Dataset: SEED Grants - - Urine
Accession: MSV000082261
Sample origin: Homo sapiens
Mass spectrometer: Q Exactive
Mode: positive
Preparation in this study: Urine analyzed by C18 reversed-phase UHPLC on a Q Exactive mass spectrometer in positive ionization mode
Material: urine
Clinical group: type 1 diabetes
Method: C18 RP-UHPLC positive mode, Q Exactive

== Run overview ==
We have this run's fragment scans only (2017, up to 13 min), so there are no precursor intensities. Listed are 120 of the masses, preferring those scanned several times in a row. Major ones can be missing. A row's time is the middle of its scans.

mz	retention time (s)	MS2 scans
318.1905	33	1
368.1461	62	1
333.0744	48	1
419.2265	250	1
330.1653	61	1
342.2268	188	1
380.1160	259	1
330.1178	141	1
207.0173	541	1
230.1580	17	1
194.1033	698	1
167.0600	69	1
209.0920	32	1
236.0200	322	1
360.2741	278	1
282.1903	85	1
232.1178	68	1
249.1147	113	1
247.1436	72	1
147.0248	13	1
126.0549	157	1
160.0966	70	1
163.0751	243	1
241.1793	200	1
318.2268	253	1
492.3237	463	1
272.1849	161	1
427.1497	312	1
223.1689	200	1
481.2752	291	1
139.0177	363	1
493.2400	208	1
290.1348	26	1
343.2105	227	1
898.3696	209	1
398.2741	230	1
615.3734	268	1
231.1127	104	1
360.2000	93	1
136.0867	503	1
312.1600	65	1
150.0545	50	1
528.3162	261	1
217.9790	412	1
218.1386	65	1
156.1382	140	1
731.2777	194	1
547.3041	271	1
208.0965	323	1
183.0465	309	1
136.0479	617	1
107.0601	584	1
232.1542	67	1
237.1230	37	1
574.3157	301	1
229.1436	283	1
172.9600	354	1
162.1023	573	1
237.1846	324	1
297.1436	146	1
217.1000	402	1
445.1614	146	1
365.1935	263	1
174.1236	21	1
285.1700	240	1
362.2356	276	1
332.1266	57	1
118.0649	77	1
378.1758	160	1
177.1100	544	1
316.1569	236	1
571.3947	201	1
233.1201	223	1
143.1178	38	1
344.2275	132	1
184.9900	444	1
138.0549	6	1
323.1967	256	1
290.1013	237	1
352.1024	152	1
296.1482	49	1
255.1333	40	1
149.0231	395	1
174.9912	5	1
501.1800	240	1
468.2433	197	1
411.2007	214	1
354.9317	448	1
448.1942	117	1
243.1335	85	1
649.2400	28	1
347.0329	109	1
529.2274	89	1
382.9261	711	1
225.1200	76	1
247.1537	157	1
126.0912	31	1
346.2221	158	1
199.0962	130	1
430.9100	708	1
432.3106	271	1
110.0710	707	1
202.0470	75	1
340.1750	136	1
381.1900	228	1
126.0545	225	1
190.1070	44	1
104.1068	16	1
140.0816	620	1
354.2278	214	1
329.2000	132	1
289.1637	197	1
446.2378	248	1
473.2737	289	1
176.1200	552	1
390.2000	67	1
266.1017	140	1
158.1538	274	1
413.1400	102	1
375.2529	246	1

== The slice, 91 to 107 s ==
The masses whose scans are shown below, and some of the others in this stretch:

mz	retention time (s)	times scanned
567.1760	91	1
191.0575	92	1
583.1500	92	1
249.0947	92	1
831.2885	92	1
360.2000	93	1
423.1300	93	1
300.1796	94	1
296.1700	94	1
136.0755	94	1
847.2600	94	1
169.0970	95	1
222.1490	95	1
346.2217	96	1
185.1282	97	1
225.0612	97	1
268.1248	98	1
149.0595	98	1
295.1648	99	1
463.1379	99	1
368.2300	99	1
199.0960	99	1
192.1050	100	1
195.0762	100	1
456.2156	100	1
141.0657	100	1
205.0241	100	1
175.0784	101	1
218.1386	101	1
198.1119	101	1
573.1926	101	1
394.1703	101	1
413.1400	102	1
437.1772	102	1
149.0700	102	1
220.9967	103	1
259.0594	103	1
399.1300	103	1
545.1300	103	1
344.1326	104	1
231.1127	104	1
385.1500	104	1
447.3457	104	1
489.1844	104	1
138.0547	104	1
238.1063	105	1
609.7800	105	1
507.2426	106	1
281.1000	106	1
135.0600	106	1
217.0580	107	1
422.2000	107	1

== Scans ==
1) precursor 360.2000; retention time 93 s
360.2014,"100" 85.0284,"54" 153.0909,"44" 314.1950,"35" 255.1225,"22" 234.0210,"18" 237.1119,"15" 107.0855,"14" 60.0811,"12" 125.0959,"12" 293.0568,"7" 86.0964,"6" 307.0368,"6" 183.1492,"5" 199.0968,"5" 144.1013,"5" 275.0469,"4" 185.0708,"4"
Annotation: Tentatively the lipid CAR 10:2;O3 (C17H29NO7, [M+H]+). Confidence 0.63.
Annotated peaks: 60.0811: C3H10N+ | 85.0284: C4H5O2+ | 86.0964: C5H12N+ | 107.0855: C8H11+ | 125.0959: C8H13O+ | 144.1013: C7H14NO2+ | 153.0909: C9H13O2+ | 199.0968: C10H15O4+ | 255.1225: C13H19O5+ | 314.1950: C16H28NO5+ (CH2O2 lost) | 360.2014: precursor

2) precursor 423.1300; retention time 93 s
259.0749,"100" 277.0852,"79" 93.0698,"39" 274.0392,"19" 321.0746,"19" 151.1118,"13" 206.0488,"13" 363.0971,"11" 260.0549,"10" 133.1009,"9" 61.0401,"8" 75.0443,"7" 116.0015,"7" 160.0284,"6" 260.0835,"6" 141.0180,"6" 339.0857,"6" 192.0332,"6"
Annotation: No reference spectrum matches. No confident formula. Small ions: 151.1118 C10H15O+, 133.1009 C10H13+, 93.0698 C7H9+, 75.0443 C3H7O2+.

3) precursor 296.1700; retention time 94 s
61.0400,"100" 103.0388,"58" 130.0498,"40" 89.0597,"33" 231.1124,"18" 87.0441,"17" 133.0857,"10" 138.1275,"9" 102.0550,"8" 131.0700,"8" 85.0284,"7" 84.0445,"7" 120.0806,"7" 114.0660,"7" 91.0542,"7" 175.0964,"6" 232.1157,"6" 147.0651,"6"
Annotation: Best ion formula, uncertain: C12H26NO7+. Confidence 0.50.
Annotated peaks: 85.0284: C4H5O2+ | 87.0441: C4H7O2+ | 89.0597: C4H9O2+ | 91.0542: C7H7+ | 103.0388: C4H7O3+ | 131.0700: C6H11O3+ | 133.0857: C6H13O3+ | 147.0651: C6H11O4+ | 175.0964: C8H15O4+

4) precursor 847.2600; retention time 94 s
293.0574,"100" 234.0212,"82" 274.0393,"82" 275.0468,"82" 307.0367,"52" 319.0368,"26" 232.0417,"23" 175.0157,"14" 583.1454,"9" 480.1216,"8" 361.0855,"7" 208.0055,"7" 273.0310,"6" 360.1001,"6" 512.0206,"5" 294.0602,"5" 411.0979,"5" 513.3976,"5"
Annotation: [2M+Na]+ of C15H20N6O8; a weak lead is N6-Threonylcarbamoyladenosine, CC(O)C(NC(=O)Nc1ncnc2c1ncn2C1OC(CO)C(O)C1O)C(=O)O or something close to it. This ion alone may not settle the call. Confidence 0.50.

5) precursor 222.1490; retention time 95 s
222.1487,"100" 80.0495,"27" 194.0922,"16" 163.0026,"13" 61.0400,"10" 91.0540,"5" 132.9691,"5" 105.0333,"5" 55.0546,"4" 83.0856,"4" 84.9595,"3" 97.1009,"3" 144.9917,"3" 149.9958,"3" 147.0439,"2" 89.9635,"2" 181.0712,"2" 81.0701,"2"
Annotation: Likely 8-pyridin-1-ium-1-yloctanoic acid, O=C(O)CCCCCCC[n+]1ccccc1 (C13H20NO2, [M]+).

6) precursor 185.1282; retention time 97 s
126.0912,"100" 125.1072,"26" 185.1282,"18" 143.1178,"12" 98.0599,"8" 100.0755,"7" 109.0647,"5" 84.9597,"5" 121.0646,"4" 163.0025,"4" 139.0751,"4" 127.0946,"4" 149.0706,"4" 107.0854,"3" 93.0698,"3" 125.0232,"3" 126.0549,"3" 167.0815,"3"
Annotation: Likely formula C9H16N2O2 ([M+H]+, ion C9H17N2O2+). Confidence 0.87.
Annotated peaks: 98.0599: C5H8NO+ (C4H9NO lost) | 100.0755: C5H10NO+ (C4H7NO lost) | 109.0647: C7H9O+ (C2H8N2O lost) | 121.0646: C8H9O+ | 125.1072: C7H13N2+ (C2H4O2 lost) | 126.0912: C7H12NO+ (C2H5NO lost) | 143.1178: C7H15N2O+ (C2H2O lost) | 185.1282: precursor
Structure candidates for C9H16N2O2 [M+H]+, most likely first: N-[3-(2-oxopyrrolidin-1-yl)propyl]acetamide, CC(=O)NCCCN1CCCC1=O, p=37% | something else, p=63%

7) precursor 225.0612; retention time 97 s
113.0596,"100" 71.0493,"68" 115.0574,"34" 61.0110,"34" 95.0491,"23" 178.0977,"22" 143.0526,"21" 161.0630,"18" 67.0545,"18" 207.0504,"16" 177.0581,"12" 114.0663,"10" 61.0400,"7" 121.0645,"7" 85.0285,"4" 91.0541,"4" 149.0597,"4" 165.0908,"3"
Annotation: Likely formula C8H16O3S2 ([M+H]+, ion C8H17O3S2+). Confidence 0.77.
Annotated peaks: 61.0110: C2H5S+ | 67.0545: C5H7+ | 71.0493: C4H7O+ | 95.0491: C6H7O+ | 113.0596: C6H9O2+ | 115.0574: C6H11S+ | 121.0645: C8H9O+ | 143.0526: C7H11OS+ | 161.0630: C7H13O2S+ (CH4OS lost) | 177.0581: C7H13O3S+ (CH4S lost) | 207.0504: C8H15O2S2+ (H2O lost)

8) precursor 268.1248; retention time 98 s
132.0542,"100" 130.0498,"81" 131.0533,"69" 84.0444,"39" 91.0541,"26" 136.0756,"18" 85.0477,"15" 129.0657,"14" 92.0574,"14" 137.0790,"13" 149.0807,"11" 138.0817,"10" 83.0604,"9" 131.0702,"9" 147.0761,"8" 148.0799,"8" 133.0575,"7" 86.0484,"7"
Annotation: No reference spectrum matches. No confident formula. Small ions: 147.0761 C5H11N2O3+, 131.0702 C6H11O3+, 130.0498 C5H8NO3+, 129.0657 C5H9N2O2+.

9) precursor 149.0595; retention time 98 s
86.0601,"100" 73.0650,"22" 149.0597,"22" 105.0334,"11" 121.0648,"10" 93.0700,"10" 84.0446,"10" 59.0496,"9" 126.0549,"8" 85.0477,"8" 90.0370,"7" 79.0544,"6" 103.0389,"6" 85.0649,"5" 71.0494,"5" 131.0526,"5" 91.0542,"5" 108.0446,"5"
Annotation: The ion is C9H9O2+.

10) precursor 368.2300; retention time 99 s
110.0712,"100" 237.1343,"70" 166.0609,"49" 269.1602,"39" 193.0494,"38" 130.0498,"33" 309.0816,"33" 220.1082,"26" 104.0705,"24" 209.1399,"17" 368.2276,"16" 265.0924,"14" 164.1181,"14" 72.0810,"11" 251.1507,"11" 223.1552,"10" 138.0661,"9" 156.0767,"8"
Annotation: [M+H]+ of C17H29N5O4; a weak lead is CC(C)CC(NC(=O)C(Cc1cnc[nH]1)NC(=O)C(N)C(C)C)C(=O)O or something close to it. Confidence 0.52. Likely class: Polypeptides.
Annotated peaks: 72.0810: C4H10N+ | 104.0705: C4H10NO2+ | 110.0712: C5H8N3+ | 130.0498: C5H8NO3+ | 138.0661: C6H8N3O+ | 156.0767: C6H10N3O2+ | 164.1181: C9H14N3+ | 166.0609: C7H8N3O2+ | 193.0494: C10H9O4+ | 209.1399: C10H17N4O+ | 220.1082: C11H14N3O2+ | 223.1552: C11H19N4O+ | 237.1343: C11H17N4O2+ | 251.1507: C12H19N4O2+ | 269.1602: C12H21N4O3+ (C5H9NO lost) | 368.2276: precursor

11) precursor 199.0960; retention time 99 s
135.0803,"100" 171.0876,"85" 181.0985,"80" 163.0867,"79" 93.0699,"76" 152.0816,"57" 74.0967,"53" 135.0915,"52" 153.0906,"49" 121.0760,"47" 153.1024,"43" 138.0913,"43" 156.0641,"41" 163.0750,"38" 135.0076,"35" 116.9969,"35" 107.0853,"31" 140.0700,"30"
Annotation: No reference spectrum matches. No confident formula. Losses from the precursor: 2 H2O to 163.0750, CH2O2 to 153.0906, CH2O2 + H2O to 135.0803. Small ions: 153.1024 C8H13N2O+, 152.0816 C7H10N3O+, 138.0913 C8H12NO+, 135.0915 C8H11N2+, 135.0803 C9H11O+, 121.0760 C7H9N2+, 107.0853 C8H11+, 93.0699 C7H9+.

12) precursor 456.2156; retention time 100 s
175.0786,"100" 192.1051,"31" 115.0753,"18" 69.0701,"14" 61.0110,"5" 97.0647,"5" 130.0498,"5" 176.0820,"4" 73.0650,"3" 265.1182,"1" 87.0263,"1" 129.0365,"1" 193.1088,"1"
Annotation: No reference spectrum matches. Candidate ion formulas, none certain: C21H34N3O6S+ 0.39. Small ions: 115.0753 C6H11O2+, 69.0701 C5H9+.

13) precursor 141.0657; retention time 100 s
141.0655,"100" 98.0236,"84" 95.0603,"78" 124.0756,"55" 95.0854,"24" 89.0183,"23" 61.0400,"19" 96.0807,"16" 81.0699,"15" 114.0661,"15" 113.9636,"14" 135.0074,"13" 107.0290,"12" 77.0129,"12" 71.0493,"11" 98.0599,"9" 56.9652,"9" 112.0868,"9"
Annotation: Likely formula C6H8N2O2 ([M+H]+, ion C6H9N2O2+). Confidence 0.89.
Annotated peaks: 71.0493: C4H7O+ (C2H2N2O lost) | 77.0129: C4HN2+ | 95.0603: C5H7N2+ (CH2O2 lost) | 98.0236: C4H4NO2+ (C2H5N lost) | 98.0599: C5H8NO+ (HNCO lost) | 141.0655: precursor

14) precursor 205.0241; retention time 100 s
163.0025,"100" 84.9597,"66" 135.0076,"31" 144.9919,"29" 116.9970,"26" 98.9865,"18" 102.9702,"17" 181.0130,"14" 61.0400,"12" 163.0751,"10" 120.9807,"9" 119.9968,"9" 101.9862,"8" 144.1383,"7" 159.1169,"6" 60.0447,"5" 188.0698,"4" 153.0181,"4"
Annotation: Likely calcium adduct ion: CaC3H9N4O4+. Confidence 0.82.

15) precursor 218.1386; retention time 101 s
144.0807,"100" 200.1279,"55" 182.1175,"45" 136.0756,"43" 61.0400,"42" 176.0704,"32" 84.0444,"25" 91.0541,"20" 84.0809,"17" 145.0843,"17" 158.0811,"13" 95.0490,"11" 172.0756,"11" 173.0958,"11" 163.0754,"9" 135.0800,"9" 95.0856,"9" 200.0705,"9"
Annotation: Best ion formula, uncertain: C10H20NO4+. Confidence 0.81.
Annotated peaks: 84.0444: C4H6NO+ | 84.0809: C5H10N+ | 91.0541: C7H7+ | 95.0490: C6H7O+ | 95.0856: C7H11+ | 135.0800: C9H11O+ | 136.0756: C8H10NO+ | 158.0811: C7H12NO3+ (C3H8O lost) | 182.1175: C10H16NO2+ (2 H2O lost) | 200.1279: C10H18NO3+ (H2O lost)

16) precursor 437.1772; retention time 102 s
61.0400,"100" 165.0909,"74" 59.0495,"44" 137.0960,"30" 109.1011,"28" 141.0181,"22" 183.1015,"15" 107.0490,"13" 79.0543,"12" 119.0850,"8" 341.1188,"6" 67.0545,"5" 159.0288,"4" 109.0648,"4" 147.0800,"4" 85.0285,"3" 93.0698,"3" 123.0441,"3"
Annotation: Best ion formula, uncertain: C17H29N2O11+. Confidence 0.51.
Annotated peaks: 59.0495: C3H7O+ | 67.0545: C5H7+ | 79.0543: C6H7+ | 107.0490: C7H7O+ | 109.0648: C7H9O+ | 109.1011: C8H13+ | 119.0850: C9H11+ | 137.0960: C9H13O+ | 141.0181: C6H5O4+ | 147.0800: C10H11O+ | 159.0288: C6H7O5+ | 165.0909: C10H13O2+ | 183.1015: C10H15O3+ | 341.1188: C11H21N2O10+ (C6H8O lost)

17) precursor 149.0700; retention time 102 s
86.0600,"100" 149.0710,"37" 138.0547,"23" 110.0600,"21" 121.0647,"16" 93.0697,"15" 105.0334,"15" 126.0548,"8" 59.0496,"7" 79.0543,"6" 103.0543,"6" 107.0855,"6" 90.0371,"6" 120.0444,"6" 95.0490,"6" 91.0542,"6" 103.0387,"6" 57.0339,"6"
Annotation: The ion is C8H9N2O+. Possibly formed in the source.

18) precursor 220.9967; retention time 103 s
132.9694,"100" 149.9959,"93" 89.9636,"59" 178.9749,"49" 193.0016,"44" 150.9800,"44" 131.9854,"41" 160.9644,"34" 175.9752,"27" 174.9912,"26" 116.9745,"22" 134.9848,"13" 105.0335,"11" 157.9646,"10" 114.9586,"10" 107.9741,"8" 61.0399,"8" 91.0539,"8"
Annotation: Reads as inorganic or metal-containing ion. Confidence 0.80.

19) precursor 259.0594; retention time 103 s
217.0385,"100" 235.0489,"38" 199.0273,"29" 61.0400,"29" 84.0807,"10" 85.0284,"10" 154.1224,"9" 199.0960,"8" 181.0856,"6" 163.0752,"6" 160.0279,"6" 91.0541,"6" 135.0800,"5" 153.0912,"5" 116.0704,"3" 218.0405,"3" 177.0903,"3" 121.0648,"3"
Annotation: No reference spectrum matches. No confident formula. Small ions: 91.0541 C7H7+, 85.0284 C4H5O2+, 84.0807 C5H10N+.

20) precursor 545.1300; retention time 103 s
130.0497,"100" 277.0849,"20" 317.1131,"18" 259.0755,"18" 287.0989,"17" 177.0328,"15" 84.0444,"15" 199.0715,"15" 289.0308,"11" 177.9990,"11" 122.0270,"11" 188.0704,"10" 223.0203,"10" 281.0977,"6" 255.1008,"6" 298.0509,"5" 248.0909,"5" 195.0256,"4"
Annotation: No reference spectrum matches. No confident formula. Small ions: 130.0497 C5H8NO3+, 84.0444 C4H6NO+.

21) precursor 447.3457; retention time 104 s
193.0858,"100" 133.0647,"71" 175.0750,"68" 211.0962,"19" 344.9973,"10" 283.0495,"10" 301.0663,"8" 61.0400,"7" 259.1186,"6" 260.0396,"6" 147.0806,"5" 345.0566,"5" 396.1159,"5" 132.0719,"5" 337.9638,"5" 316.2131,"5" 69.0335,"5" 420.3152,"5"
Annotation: Best ion formula, uncertain: C28H47O4+. Confidence 0.80.
Annotated peaks: 69.0335: C4H5O+ | 133.0647: C9H9O+ | 147.0806: C10H11O+ | 175.0750: C11H11O2+ | 193.0858: C11H13O3+ | 211.0962: C11H15O4+
Structure candidates for C28H46O4 [M+H]+, most likely first: CCCC(CC)CCCCC(CC)C1CCCc2ccc(C(O)C(C)C(=O)OC)cc2O1, p=11% | 21-(1,3-benzodioxol-5-yl)henicosanoic acid, O=C(O)CCCCCCCCCCCCCCCCCCCCc1ccc2c(c1)OCO2, p=4% | something else, p=85%

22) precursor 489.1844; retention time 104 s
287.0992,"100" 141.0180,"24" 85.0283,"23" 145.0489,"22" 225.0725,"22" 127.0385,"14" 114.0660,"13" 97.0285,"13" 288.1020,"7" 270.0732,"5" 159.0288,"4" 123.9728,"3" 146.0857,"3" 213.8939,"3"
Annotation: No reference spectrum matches. No confident formula. Small ions: 114.0660 C4H8N3O+, 97.0285 C5H5O2+, 85.0283 C4H5O2+.

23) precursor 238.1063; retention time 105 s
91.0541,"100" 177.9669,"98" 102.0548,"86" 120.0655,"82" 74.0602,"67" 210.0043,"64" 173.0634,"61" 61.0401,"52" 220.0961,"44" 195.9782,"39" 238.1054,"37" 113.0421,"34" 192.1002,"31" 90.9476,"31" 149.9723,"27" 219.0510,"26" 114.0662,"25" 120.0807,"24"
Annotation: [M+H]+ of C12H15NO4; a weak lead is phenylacetylthreonine, CC(O)C(NC(=O)Cc1ccccc1)C(=O)O or something close to it.

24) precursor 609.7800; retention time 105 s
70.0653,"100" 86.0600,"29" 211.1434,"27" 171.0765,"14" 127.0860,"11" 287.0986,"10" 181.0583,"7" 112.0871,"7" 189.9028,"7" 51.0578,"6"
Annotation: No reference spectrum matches. No confident formula. Small ions: 171.0765 C7H11N2O3+, 86.0600 C4H8NO+, 70.0653 C4H8N+. Commonly read as 70.0653 (proline immonium), though other structures fit.

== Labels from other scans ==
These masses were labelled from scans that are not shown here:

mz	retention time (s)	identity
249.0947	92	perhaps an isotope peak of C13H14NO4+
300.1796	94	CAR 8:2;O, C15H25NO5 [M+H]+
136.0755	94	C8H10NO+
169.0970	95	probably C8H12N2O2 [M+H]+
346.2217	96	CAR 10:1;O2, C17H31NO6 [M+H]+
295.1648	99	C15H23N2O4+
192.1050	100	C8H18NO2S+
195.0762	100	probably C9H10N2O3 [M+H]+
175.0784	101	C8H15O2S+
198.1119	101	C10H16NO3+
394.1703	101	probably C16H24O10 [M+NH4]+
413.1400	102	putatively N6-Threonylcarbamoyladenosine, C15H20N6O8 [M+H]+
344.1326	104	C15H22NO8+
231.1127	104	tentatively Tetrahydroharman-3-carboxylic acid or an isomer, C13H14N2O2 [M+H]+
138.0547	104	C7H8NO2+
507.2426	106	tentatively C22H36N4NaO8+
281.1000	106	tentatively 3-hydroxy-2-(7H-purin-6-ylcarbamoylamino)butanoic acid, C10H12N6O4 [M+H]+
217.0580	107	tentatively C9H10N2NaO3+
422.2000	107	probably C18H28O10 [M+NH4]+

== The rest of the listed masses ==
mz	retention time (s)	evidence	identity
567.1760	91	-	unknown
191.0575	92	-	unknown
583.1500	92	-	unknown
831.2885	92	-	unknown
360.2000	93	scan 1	tentatively CAR 10:2;O3, C17H29NO7 [M+H]+
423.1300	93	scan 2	unknown
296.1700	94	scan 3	tentatively C12H26NO7+
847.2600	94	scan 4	tentatively N6-Threonylcarbamoyladenosine or an isomer, C15H20N6O8 [2M+Na]+
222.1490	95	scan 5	likely 8-pyridin-1-ium-1-yloctanoic acid, C13H20NO2 [M]+
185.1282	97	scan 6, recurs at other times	probably C9H16N2O2 [M+H]+ (perhaps background, or a peak's tail)
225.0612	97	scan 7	probably C8H16O3S2 [M+H]+
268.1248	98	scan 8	unknown
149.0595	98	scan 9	probably C9H9O2+
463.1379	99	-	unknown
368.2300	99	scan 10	tentatively CC(C)CC(NC(=O)C(Cc1cnc[nH]1)NC(=O)C(N)C(C)C)C(=O)O or an isomer, C17H29N5O4 [M+H]+
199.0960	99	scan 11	unknown
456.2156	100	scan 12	unknown
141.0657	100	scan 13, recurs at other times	probably C6H8N2O2 [M+H]+ (perhaps background, or a peak's tail)
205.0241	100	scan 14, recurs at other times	probably a calcium adduct ion (perhaps background, or a peak's tail)
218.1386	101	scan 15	tentatively C10H20NO4+
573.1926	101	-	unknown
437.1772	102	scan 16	tentatively C17H29N2O11+
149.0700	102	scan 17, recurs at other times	probably C8H9N2O+ (perhaps background, or a peak's tail)
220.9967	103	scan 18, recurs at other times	probably an inorganic or metal-containing ion (perhaps background, or a peak's tail)
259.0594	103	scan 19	unknown
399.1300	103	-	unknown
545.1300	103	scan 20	unknown
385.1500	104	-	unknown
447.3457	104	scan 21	tentatively C28H47O4+
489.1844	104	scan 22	unknown
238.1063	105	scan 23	tentatively phenylacetylthreonine or an isomer, C12H15NO4 [M+H]+
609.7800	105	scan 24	unknown
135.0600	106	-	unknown